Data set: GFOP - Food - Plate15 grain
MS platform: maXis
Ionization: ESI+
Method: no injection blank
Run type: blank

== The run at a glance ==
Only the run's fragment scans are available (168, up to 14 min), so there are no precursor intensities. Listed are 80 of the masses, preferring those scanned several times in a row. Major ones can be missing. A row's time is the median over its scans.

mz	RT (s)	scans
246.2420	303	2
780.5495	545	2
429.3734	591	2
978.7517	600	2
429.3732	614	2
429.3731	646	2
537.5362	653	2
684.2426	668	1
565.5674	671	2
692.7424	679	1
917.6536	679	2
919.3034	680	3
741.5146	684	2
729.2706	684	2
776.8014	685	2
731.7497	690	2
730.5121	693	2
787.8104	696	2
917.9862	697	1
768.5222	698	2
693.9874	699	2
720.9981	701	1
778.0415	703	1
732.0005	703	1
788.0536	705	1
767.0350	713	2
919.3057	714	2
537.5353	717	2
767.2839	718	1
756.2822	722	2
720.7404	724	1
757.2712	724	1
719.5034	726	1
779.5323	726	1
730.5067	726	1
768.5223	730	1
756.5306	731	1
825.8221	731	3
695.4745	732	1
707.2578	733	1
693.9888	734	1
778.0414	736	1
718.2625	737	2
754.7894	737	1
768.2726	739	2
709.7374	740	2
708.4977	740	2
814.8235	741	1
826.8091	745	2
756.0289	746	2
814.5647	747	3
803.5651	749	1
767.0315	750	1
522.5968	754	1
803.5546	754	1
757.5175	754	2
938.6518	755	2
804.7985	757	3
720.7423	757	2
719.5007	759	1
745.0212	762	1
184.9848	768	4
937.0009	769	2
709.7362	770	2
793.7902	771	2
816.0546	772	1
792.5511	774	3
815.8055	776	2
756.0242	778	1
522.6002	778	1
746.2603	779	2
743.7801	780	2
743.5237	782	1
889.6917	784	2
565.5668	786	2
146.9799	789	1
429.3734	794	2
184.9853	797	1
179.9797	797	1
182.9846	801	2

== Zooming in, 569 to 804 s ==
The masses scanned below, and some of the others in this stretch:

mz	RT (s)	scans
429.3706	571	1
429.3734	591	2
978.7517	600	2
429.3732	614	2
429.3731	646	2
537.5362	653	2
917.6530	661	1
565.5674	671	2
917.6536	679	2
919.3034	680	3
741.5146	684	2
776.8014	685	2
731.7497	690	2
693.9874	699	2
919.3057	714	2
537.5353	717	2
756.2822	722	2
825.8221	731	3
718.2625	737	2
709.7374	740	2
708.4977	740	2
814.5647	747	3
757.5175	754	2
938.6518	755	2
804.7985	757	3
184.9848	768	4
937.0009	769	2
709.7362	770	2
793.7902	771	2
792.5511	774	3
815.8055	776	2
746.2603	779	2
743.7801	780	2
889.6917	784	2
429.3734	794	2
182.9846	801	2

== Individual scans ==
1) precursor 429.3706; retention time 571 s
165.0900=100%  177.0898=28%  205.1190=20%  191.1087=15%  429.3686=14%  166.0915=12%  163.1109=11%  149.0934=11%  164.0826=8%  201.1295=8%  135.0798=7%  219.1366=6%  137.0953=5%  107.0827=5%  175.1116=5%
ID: Best ion formula, uncertain: C29H49O2+. This scan alone may not settle the call.

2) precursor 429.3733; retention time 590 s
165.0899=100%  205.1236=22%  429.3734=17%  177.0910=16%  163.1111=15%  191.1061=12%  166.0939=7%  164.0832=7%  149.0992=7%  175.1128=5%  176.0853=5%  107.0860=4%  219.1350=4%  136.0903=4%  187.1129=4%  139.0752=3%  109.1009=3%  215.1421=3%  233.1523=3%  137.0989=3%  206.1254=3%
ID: The ion is C29H49O2+. This scan alone may not settle the call.

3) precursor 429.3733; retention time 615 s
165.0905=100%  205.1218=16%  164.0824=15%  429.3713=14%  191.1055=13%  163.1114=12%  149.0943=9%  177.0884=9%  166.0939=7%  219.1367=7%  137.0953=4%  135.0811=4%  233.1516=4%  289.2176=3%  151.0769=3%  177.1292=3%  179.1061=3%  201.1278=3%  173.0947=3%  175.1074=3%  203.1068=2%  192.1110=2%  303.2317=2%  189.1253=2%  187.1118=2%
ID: C29H49O2+; most likely C29H48O2 as [M+H]+. No structure assigned. Likely class: Prenol lipids.
Peaks: 135.0811: C9H11O+; 137.0953: C9H13O+; 163.1114: C11H15O+; 164.0824: C10H12O2+•; 165.0905: C10H13O2+; 205.1218: C13H17O2+; 219.1367: C14H19O2+; 429.3713: C29H49O2+ precursor

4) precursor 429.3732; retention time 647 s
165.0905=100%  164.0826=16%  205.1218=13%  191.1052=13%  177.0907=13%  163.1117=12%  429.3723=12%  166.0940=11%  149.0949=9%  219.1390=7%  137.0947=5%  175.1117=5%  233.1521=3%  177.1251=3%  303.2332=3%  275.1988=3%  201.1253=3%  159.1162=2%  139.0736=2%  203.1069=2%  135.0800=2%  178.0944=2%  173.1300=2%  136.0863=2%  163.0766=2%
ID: C29H49O2+; most likely C29H48O2 as [M+H]+. No structure assigned. Likely class: Prenol lipids.
Peaks: 163.1117: C11H15O+; 164.0826: C10H12O2+•; 165.0905: C10H13O2+; 175.1117: C12H15O+; 177.0907: C11H13O2+; 205.1218: C13H17O2+; 219.1390: C14H19O2+; 429.3723: C29H49O2+ precursor

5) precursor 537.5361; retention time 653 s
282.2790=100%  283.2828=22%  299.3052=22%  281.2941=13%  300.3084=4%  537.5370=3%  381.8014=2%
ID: Tentatively N-[2-(hexadecanoylamino)ethyl]hexadecanamide, CCCCCCCCCCCCCCCC(=O)NCCNC(=O)CCCCCCCCCCCCCCC or a related isomer (C34H68N2O2, [M+H]+). Likely class: Fatty Acyls.
Peaks: 281.2941: C18H37N2+; 282.2790: C18H36NO+; 299.3052: C18H39N2O+; 537.5370: C34H69N2O2+ precursor
Possible structures for C34H68N2O2 [M+H]+ (probability): N-[2-(hexadecanoylamino)ethyl]hexadecanamide, CCCCCCCCCCCCCCCC(=O)NCCNC(=O)CCCCCCCCCCCCCCC (0.40); other (0.60)

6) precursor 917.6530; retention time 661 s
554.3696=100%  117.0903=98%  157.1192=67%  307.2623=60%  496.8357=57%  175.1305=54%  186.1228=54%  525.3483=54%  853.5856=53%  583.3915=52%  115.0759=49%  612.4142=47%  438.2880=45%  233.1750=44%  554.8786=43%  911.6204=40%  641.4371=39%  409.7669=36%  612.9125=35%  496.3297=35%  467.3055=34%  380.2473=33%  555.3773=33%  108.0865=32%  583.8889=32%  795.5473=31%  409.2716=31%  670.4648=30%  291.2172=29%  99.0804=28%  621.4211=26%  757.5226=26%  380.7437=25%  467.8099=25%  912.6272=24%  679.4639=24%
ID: Small ions: 115.0759 C6H11O2+, 99.0804 C6H11O+.

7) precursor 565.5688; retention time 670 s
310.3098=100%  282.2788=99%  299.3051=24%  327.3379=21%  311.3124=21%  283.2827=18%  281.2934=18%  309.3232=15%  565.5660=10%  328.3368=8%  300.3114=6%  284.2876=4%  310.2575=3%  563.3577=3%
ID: Tentatively N-[2-(hexadecanoylamino)ethyl]octadecanamide, CCCCCCCCCCCCCCCCCC(=O)NCCNC(=O)CCCCCCCCCCCCCCC or a related isomer (C36H72N2O2, [M+H]+). Likely class: Fatty Acyls.
Peaks: 282.2788: C18H36NO+; 299.3051: C18H39N2O+; 310.3098: C20H40NO+; 327.3379: C20H43N2O+; 565.5660: C36H73N2O2+ precursor
Possible structures for C36H72N2O2 [M+H]+ (probability): N-[2-(hexadecanoylamino)ethyl]octadecanamide, CCCCCCCCCCCCCCCCCC(=O)NCCNC(=O)CCCCCCCCCCCCCCC (0.43); other (0.57)

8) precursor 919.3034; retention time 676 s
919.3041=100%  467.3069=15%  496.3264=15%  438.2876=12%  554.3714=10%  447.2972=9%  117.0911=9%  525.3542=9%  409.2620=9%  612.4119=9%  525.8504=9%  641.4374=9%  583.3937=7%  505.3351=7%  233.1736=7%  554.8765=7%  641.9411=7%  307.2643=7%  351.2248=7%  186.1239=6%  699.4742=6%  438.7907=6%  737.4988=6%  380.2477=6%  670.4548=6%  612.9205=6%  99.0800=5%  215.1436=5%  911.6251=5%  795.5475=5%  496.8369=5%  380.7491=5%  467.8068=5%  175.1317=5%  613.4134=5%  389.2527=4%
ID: Small ions: 117.0911 C6H13O2+.

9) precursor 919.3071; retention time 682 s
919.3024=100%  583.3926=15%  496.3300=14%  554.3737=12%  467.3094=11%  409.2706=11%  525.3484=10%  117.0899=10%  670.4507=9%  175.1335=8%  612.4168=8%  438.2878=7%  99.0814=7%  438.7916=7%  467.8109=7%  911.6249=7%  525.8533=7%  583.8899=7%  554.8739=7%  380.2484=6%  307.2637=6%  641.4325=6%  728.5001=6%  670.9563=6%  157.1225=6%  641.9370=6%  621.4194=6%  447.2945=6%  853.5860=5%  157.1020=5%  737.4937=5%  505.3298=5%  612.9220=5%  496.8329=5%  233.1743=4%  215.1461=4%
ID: Small ions: 157.1225 C9H17O2+, 157.1020 C12H13+.

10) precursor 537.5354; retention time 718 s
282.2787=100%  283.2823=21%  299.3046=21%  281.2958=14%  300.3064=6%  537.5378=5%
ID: Tentatively N-[2-(hexadecanoylamino)ethyl]hexadecanamide, CCCCCCCCCCCCCCCC(=O)NCCNC(=O)CCCCCCCCCCCCCCC or a related isomer (C34H68N2O2, [M+H]+). Likely class: Fatty Acyls.
Peaks: 281.2958: C18H37N2+; 282.2787: C18H36NO+; 299.3046: C18H39N2O+; 537.5378: C34H69N2O2+ precursor

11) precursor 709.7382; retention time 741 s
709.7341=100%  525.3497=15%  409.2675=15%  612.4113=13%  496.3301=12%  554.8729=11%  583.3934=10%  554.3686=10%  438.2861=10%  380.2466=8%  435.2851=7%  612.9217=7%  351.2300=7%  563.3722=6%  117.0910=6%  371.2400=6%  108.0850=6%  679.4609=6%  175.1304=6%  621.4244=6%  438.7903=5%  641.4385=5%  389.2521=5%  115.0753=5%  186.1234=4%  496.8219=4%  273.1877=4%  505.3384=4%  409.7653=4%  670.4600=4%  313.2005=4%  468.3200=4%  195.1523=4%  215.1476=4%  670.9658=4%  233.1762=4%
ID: Small ions: 117.0910 C6H13O2+, 115.0753 C6H11O2+.

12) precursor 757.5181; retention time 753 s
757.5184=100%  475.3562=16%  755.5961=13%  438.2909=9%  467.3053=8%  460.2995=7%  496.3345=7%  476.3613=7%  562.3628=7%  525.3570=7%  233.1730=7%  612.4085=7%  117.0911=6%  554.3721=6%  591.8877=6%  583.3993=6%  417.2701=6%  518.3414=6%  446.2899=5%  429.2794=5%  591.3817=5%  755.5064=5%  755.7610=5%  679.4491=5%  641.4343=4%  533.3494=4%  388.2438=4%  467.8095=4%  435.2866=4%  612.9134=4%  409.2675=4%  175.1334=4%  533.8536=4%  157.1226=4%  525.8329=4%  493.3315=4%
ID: Small ions: 157.1226 C9H17O2+, 117.0911 C6H13O2+.

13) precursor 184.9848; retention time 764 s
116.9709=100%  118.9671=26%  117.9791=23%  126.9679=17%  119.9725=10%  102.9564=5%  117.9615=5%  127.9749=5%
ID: Likely inorganic or metal-containing ion.

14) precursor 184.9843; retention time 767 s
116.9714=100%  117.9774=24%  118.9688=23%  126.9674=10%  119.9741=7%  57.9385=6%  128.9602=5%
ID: Likely inorganic or metal-containing ion.

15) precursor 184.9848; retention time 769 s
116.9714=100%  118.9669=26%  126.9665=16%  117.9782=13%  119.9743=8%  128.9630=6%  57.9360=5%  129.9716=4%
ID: Likely inorganic or metal-containing ion.

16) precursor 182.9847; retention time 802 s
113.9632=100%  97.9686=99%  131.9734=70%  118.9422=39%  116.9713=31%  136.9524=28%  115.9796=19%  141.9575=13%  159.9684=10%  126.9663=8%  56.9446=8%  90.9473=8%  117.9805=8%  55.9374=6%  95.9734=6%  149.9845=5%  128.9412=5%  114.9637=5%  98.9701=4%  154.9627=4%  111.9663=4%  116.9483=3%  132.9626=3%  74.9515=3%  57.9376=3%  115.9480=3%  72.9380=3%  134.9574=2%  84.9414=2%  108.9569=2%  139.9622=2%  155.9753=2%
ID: Likely inorganic or metal-containing ion.

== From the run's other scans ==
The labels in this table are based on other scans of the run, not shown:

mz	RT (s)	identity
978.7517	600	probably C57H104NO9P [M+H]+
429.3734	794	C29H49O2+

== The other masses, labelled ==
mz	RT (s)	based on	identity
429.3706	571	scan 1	tentatively C29H49O2+
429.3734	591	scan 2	probably C29H49O2+
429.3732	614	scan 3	probably C29H48O2 [M+H]+
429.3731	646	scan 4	probably C29H48O2 [M+H]+
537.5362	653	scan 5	tentatively N-[2-(hexadecanoylamino)ethyl]hexadecanamide or an isomer, C34H68N2O2 [M+H]+, usually a lab contaminant
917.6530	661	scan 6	unknown
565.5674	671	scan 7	tentatively N-[2-(hexadecanoylamino)ethyl]octadecanamide or an isomer, C36H72N2O2 [M+H]+, usually a lab contaminant
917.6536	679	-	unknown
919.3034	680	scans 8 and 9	unknown
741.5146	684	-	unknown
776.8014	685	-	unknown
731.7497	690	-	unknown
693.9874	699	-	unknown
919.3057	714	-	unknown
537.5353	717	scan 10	tentatively N-[2-(hexadecanoylamino)ethyl]hexadecanamide or an isomer, C34H68N2O2 [M+H]+, usually a lab contaminant
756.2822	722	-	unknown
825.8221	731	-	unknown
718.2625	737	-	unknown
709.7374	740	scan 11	unknown
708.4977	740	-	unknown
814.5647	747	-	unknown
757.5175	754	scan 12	unknown
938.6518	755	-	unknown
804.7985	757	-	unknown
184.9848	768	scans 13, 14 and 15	probably an inorganic or metal-containing ion
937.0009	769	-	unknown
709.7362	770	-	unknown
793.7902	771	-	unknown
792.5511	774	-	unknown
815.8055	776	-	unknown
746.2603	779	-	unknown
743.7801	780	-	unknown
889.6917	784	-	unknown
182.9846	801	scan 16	probably an inorganic or metal-containing ion